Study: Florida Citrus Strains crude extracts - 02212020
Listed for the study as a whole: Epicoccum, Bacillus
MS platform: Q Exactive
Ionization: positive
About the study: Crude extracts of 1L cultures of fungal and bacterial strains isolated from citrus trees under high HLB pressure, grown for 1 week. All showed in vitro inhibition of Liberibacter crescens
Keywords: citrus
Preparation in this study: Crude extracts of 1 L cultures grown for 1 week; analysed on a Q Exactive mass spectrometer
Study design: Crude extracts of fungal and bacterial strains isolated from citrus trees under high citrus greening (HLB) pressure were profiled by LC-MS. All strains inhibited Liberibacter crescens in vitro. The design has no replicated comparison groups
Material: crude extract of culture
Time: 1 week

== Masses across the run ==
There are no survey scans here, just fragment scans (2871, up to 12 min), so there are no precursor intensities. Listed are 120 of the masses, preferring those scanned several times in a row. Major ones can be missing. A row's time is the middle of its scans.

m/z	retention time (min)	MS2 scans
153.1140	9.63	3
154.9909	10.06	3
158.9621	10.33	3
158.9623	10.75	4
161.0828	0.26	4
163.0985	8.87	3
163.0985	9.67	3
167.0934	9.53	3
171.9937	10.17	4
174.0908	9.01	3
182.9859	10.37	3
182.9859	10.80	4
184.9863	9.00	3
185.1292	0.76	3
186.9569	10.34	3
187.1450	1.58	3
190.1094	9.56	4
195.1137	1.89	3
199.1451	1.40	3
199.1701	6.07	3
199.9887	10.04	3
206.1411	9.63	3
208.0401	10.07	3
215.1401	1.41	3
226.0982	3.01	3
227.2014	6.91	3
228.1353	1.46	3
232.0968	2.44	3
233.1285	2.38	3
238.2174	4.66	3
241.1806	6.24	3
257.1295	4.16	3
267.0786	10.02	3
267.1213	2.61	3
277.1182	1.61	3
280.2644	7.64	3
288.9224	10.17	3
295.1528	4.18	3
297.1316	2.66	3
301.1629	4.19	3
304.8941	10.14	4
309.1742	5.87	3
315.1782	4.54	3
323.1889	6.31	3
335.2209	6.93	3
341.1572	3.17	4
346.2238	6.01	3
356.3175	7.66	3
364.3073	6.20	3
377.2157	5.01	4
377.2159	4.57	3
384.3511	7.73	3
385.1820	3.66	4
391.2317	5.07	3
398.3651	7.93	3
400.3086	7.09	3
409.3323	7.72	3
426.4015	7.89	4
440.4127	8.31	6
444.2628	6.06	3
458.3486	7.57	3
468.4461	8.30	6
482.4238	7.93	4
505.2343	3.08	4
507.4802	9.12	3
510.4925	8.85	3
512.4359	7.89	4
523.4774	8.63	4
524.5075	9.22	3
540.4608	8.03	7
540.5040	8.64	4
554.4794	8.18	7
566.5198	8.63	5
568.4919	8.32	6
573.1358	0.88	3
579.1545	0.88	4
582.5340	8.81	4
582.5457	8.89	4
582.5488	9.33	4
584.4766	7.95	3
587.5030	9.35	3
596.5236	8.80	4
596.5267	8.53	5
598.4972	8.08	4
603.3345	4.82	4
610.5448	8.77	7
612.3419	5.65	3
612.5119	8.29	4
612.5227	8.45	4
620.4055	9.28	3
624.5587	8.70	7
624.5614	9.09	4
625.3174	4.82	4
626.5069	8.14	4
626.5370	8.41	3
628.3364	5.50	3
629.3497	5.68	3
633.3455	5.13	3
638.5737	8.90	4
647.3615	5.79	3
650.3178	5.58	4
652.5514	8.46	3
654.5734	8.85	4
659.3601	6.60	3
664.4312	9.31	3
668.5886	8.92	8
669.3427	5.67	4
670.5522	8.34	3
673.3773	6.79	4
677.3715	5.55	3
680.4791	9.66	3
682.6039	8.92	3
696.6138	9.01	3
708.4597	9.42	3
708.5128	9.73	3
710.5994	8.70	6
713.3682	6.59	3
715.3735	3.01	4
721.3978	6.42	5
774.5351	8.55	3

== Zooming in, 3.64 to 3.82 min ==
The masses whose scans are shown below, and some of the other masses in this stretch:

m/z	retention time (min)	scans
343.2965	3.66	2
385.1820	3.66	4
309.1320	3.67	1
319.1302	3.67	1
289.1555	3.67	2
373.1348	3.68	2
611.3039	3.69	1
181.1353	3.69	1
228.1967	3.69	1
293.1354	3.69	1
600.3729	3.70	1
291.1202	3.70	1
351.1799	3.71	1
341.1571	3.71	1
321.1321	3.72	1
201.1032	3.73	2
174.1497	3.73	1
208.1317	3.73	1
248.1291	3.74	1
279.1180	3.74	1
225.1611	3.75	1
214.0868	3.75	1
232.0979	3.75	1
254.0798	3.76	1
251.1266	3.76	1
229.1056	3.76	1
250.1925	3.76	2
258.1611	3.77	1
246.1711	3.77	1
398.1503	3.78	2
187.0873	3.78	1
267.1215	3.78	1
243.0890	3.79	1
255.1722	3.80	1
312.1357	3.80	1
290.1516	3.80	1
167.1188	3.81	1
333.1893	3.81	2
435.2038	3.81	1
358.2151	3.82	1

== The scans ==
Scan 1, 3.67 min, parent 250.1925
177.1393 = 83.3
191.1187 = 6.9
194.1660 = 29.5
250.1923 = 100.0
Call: C14H24N3O+; most likely C14H23N3O as [M+H]+. No structure assigned. (p = 0.94).
Annotated peaks: 177.1393: C11H17N2+; 191.1187: C11H15N2O+; 194.1660: C11H20N3+; 250.1923: precursor

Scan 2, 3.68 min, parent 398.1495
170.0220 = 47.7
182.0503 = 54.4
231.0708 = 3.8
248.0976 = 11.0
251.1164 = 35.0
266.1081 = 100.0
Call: Tentatively 2-Methylthioribosyl-trans-zeatin, CSc1nc(NCC=C(C)CO)c2ncn(C3OC(CO)C(O)C3O)c2n1 (C16H23N5O5S, [M+H]+). This scan alone may not settle the call. (p = 0.59).
Ranked candidates for C16H23N5O5S [M+H]+: 59% 2-Methylthioribosyl-trans-zeatin, CSc1nc(NCC=C(C)CO)c2ncn(C3OC(CO)C(O)C3O)c2n1; 41% other
Annotated peaks: 170.0220: C7H6O5+•; 182.0503: C6H8N5S+; 248.0976: C11H14N5S+; 251.1164: C13H17NO4+•; 266.1081: C11H16N5OS+

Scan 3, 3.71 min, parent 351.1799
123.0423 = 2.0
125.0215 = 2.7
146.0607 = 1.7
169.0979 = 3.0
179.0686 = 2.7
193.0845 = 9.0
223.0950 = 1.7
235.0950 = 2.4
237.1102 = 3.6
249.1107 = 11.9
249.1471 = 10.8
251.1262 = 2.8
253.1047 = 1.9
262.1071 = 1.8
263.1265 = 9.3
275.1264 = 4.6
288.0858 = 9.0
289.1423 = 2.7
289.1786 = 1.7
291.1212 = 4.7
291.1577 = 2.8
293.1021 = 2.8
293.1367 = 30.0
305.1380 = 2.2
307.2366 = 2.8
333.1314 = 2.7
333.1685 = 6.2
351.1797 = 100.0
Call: Tentative composition C17H28NaO6+. This spectrum alone may not be enough to confirm it. (p = 0.67).
Annotated peaks: 123.0423: C5H8NaO2+; 125.0215: C4H6NaO3+; 179.0686: C8H12NaO3+; 193.0845: C9H14NaO3+; 223.0950: C10H16NaO4+; 235.0950: C11H16NaO4+; 237.1102: C11H18NaO4+; 249.1107: C12H18NaO4+; 249.1471: C13H22NaO3+; 251.1262: C12H20NaO4+; 263.1265: C13H20NaO4+; 275.1264: C14H20NaO4+; 289.1423: C15H22NaO4+; 289.1786: C16H26NaO3+; 291.1212: C14H20NaO5+; 291.1577: C15H24NaO4+; 293.1021: C13H18NaO6+; 293.1367: C14H22NaO5+; 305.1380: C15H22NaO5+; 333.1685: C17H26NaO5+; 351.1797: precursor

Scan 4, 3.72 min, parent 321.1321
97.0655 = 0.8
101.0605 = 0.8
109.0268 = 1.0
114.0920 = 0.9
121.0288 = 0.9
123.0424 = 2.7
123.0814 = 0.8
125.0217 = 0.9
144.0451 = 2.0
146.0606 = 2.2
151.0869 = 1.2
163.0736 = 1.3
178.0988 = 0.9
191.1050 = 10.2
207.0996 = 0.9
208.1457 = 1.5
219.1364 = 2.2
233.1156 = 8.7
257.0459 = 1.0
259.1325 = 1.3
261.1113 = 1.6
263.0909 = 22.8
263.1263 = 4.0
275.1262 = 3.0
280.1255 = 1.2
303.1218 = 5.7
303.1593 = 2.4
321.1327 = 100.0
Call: Tentative composition C15H22NaO6+. (p = 0.81).
Annotated peaks: 109.0268: C4H6NaO2+; 123.0424: C5H8NaO2+; 163.0736: C8H12NaO2+; 191.1050: C10H16NaO2+; 219.1364: C12H20NaO2+; 233.1156: C12H18NaO3+; 259.1325: C14H20NaO3+; 261.1113: C13H18NaO4+; 263.0909: C12H16NaO5+; 263.1263: C13H20NaO4+; 275.1262: C14H20NaO4+; 303.1218: C15H20NaO5+; 321.1327: precursor

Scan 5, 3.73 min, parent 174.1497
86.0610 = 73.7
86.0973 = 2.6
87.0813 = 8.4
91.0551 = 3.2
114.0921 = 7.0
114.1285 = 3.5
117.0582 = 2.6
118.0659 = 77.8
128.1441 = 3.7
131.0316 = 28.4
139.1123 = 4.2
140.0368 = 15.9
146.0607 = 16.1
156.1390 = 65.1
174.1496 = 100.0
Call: C9H20NO2+; most likely C9H19NO2 as [M+H]+. No structure assigned. (p = 0.75).
Annotated peaks: 86.0610: C4H8NO+; 87.0813: C5H11O+; 91.0551: C7H7+; 114.0921: C6H12NO+; 114.1285: C7H16N+; 128.1441: C8H18N+; 139.1123: C9H15O+; 156.1390: C9H18NO+; 174.1496: precursor

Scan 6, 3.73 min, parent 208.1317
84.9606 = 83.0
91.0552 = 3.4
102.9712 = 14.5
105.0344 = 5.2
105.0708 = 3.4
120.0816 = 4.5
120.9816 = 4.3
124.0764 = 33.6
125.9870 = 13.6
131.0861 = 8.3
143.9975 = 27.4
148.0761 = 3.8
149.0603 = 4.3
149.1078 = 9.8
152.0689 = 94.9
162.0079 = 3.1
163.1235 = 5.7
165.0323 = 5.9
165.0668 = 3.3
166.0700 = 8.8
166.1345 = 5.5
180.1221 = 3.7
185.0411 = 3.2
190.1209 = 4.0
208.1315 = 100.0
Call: Tentative composition C10H19NNaO2+.

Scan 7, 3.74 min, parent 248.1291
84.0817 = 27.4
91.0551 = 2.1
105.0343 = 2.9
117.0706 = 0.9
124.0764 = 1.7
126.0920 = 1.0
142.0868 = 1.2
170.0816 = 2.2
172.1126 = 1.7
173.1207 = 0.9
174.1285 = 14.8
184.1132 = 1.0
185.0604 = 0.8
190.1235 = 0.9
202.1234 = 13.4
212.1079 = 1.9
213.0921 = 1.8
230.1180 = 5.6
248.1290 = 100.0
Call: C14H18NO3+; most likely C14H17NO3 as [M+H]+. No structure assigned. (p = 0.96).
Annotated peaks: 84.0817: C5H10N+; 91.0551: C7H7+; 105.0343: C7H5O+; 124.0764: C7H10NO+; 142.0868: C7H12NO2+; 170.0816: C8H12NO3+; 172.1126: C12H14N+; 174.1285: C12H16N+; 202.1234: C13H16NO+; 212.1079: C14H14NO+; 213.0921: C14H13O2+; 230.1180: C14H16NO2+; 248.1290: precursor

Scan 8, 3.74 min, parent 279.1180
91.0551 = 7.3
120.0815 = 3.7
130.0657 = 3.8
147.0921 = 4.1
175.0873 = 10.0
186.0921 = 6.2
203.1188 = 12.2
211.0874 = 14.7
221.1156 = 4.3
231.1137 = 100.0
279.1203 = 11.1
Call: C14H19N2O2S+; most likely C14H18N2O2S as [M+H]+. No structure assigned. (p = 0.99). Class: Carboxylic acids and derivatives.
Ranked candidates for C14H18N2O2S [M+H]+: 21% 3-benzyl-6-(2-methylsulfanylethyl)piperazine-2,5-dione, CSCCC1NC(=O)C(Cc2ccccc2)NC1=O (in silico); 79% other
Annotated peaks: 91.0551: C7H7+; 147.0921: C9H11N2+; 175.0873: C10H11N2O+; 186.0921: C12H12NO+; 203.1188: C12H15N2O+; 211.0874: C13H11N2O+; 231.1137: C13H15N2O2+; 279.1203: precursor

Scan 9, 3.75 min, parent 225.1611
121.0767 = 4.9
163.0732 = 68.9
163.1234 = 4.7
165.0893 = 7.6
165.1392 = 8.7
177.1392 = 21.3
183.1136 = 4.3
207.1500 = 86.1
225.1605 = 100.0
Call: C12H21N2O2+; most likely C12H20N2O2 as [M+H]+. No structure assigned. (p = 0.89).
Annotated peaks: 121.0767: C7H9N2+; 163.1234: C10H15N2+; 165.1392: C10H17N2+; 177.1392: C11H17N2+; 183.1136: C9H15N2O2+; 207.1500: C12H19N2O+; 225.1605: precursor

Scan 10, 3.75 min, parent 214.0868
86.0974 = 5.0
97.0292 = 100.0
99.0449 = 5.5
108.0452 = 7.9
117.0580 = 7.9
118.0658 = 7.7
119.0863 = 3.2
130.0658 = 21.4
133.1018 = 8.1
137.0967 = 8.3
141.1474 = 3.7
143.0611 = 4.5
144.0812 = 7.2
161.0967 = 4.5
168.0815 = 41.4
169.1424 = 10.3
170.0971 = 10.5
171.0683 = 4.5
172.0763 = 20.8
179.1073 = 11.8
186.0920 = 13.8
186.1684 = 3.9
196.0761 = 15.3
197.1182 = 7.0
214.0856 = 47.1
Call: Composition C13H12NO2+; not identified further. (p = 0.99).
Annotated peaks: 97.0292: C5H5O2+; 99.0449: C5H7O2+; 108.0452: C6H6NO+; 118.0658: C8H8N+; 130.0658: C9H8N+; 144.0812: C10H10N+; 168.0815: C12H10N+; 170.0971: C12H12N+; 172.0763: C11H10NO+; 186.0920: C12H12NO+; 196.0761: C13H10NO+; 214.0856: precursor

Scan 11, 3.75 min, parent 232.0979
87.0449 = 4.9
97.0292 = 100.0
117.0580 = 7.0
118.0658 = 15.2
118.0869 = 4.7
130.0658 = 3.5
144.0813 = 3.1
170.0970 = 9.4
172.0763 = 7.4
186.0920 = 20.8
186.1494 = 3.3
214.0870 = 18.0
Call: C13H14NO3+; most likely C13H13NO3 as [M+H]+. No structure assigned. (p = 0.97).
Annotated peaks: 87.0449: C4H7O2+; 97.0292: C5H5O2+; 118.0658: C8H8N+; 170.0970: C12H12N+; 172.0763: C11H10NO+; 186.0920: C12H12NO+; 214.0870: C13H12NO2+

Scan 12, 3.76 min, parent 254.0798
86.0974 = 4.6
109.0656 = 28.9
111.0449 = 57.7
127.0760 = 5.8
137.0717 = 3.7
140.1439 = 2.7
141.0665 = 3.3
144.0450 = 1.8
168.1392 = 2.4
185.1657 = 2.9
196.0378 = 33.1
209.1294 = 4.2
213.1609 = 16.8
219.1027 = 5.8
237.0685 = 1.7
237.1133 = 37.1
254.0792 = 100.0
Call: Elutes with scan 11, and together they fit one molecule, C13H13NO3, as [M+H]+ there and [M+Na]+ here. The ion is then C13H13NNaO3+.
Annotated peaks: 109.0656: C7H9O+; 111.0449: C6H7O2+; 127.0760: C7H11O2+; 196.0378: C10H7NNaO2+; 254.0792: precursor

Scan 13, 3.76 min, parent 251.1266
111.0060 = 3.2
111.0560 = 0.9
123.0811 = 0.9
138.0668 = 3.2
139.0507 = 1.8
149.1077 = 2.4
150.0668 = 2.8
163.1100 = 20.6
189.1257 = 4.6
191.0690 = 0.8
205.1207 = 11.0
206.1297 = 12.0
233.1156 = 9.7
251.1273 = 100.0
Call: C12H20NaO4+; most likely C12H20O4 as [M+Na]+. No structure assigned. (p = 0.93).
Annotated peaks: 111.0060: C3H4NaO3+; 123.0811: C8H11O+; 163.1100: C9H16NaO+; 189.1257: C11H18NaO+; 191.0690: C9H12NaO3+; 205.1207: C11H18NaO2+; 233.1156: C12H18NaO3+; 251.1273: precursor

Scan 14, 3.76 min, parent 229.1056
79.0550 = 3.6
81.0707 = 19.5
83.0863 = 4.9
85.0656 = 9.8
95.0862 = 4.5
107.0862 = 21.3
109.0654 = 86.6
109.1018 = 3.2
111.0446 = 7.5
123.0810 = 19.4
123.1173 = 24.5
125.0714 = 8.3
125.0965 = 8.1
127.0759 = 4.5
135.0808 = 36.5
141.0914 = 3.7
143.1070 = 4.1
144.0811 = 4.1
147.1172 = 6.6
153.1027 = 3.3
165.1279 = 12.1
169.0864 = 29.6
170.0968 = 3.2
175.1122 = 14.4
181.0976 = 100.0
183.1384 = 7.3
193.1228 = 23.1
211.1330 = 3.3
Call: Small ions: 135.0808 C9H11O+, 125.0965 C8H13O+, 125.0714 C6H9N2O+, 123.1173 C9H15+, 123.0810 C8H11O+, 85.0656 C5H9O+.

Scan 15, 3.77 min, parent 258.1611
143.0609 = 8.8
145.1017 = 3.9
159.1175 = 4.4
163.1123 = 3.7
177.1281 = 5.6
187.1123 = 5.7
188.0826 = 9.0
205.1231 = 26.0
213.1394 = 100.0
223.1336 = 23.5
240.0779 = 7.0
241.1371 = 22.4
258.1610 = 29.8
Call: Tentative composition C15H20N3O+. (p = 0.57).
Annotated peaks: 143.0609: C9H7N2+; 159.1175: C12H15+; 177.1281: C12H17O+; 187.1123: C13H15O+; 188.0826: C10H10N3O+; 213.1394: C14H17N2+; 258.1610: precursor

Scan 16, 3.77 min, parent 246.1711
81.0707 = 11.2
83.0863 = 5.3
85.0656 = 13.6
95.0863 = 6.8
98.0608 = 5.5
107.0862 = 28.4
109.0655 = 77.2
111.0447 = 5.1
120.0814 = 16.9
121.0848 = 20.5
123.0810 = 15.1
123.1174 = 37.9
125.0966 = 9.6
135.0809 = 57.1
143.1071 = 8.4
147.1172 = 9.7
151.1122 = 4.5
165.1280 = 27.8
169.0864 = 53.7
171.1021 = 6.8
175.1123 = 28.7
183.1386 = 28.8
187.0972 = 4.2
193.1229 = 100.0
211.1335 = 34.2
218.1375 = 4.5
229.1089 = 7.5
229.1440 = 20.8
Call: Comes out with scan 13, and the two masses fit one molecule, C12H20O4, as [M+Na]+ there and [M+NH4]+ here. That would make the ion C12H24NO4+.
Annotated peaks: 81.0707: C6H9+; 83.0863: C6H11+; 85.0656: C5H9O+; 95.0863: C7H11+; 107.0862: C8H11+; 109.0655: C7H9O+; 111.0447: C6H7O2+; 123.0810: C8H11O+; 123.1174: C9H15+; 125.0966: C8H13O+; 135.0809: C9H11O+; 143.1071: C8H15O2+; 147.1172: C11H15+; 151.1122: C10H15O+; 165.1280: C11H17O+; 169.0864: C9H13O3+; 171.1021: C9H15O3+; 175.1123: C12H15O+; 183.1386: C11H19O2+; 187.0972: C9H15O4+; 193.1229: C12H17O2+; 211.1335: C12H19O3+; 229.1440: C12H21O4+

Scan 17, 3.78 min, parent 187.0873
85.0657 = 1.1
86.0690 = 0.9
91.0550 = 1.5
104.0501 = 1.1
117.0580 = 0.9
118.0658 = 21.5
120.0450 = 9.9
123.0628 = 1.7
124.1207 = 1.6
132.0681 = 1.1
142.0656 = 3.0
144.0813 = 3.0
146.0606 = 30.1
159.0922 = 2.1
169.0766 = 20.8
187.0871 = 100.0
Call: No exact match. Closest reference: Indolelactic acid, O=C(O)C(O)Cc1c[nH]c2ccccc12 ([M+H-H2O]+ 188.0706), shifted by -0.9840 (+HN -O). Ion formula C11H11N2O+. The link is tentative.
Annotated peaks: 91.0550: C7H7+; 118.0658: C8H8N+; 142.0656: C10H8N+; 144.0813: C10H10N+; 146.0606: C9H8NO+; 159.0922: C10H11N2+; 169.0766: C11H9N2+; 187.0871: precursor

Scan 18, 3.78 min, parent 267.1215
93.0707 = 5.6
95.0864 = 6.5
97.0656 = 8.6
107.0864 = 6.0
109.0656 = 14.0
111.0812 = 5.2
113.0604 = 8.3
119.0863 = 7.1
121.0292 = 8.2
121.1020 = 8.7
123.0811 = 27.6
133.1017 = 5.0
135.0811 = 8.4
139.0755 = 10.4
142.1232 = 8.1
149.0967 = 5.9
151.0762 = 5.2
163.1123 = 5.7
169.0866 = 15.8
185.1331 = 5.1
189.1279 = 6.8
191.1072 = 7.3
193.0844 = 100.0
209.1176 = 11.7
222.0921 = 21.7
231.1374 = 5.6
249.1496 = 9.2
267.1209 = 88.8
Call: C12H20NaO5+; most likely C12H20O5 as [M+Na]+. No structure assigned. (p = 0.77).
Annotated peaks: 93.0707: C7H9+; 95.0864: C7H11+; 97.0656: C6H9O+; 107.0864: C8H11+; 109.0656: C7H9O+; 111.0812: C7H11O+; 113.0604: C6H9O2+; 119.0863: C9H11+; 121.0292: C7H5O2+; 121.1020: C9H13+; 123.0811: C8H11O+; 133.1017: C10H13+; 135.0811: C9H11O+; 139.0755: C8H11O2+; 149.0967: C10H13O+; 151.0762: C9H11O2+; 163.1123: C11H15O+; 169.0866: C9H13O3+; 191.1072: C12H15O2+; 193.0844: C9H14NaO3+; 209.1176: C12H17O3+; 267.1209: precursor

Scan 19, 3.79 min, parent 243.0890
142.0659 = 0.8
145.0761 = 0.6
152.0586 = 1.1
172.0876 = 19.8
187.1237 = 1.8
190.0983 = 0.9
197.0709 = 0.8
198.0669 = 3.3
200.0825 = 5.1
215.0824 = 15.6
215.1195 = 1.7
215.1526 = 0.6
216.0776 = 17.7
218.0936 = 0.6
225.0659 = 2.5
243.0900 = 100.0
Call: C12H10N4O2, seen as [M+H]+; assigned to lumichrome, Cc1cc2nc3[nH]c(=O)[nH]c(=O)c3nc2cc1C. (p = 0.91). Class: Pteridines and derivatives.
Ranked candidates for C12H10N4O2 [M+H]+: 91% lumichrome, Cc1cc2nc3[nH]c(=O)[nH]c(=O)c3nc2cc1C; 9% other
Annotated peaks: 172.0876: C10H10N3+; 198.0669: C11H8N3O+; 200.0825: C11H10N3O+; 216.0776: C11H10N3O2+; 243.0900: precursor

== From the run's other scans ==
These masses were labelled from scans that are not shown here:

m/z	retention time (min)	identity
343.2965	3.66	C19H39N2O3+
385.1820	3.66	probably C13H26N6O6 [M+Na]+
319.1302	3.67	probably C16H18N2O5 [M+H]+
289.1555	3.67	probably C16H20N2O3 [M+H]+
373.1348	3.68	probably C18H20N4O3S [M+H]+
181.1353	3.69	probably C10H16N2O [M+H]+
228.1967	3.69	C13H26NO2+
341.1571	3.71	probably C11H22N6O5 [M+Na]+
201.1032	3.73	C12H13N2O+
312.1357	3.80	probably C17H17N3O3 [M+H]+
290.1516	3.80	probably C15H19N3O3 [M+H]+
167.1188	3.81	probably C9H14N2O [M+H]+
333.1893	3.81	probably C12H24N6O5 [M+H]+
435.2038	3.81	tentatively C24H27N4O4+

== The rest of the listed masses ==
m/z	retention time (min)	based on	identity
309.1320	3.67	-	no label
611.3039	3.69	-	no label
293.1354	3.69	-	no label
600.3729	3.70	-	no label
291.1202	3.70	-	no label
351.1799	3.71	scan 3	tentatively C17H28NaO6+
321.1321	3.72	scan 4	tentatively C15H22NaO6+
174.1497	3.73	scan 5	probably C9H19NO2 [M+H]+
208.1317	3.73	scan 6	tentatively C10H19NNaO2+
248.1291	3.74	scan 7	probably C14H17NO3 [M+H]+
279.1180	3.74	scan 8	probably C14H18N2O2S [M+H]+
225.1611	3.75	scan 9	probably C12H20N2O2 [M+H]+
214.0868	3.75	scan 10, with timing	probably [M+H-H2O]+ of the molecule that gives 232.0979 (C13H13NO3)
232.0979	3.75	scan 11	probably C13H13NO3 [M+H]+
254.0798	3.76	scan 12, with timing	probably [M+Na]+ of the molecule that gives 232.0979 (C13H13NO3)
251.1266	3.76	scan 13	probably C12H20O4 [M+Na]+
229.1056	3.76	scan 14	no label
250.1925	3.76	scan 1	probably C14H23N3O [M+H]+
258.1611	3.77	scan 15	tentatively C15H20N3O+
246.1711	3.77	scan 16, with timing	probably [M+NH4]+ of the molecule that gives 251.1266 (C12H20O4)
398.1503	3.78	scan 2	tentatively 2-Methylthioribosyl-trans-zeatin, C16H23N5O5S [M+H]+
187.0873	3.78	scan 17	C11H11N2O+
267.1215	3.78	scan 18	probably C12H20O5 [M+Na]+
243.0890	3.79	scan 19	lumichrome, C12H10N4O2 [M+H]+
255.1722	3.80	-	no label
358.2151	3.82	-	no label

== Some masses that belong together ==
- At 3.75 min, 3 masses probably come from one molecule, C13H13NO3: 232.0979 [M+H]+, 254.0798 [M+Na]+ and 214.0868 [M+H-H2O]+.
- At 3.76 min, 2 masses probably come from one molecule, C12H20O4: 251.1266 [M+Na]+ and 246.1711 [M+NH4]+.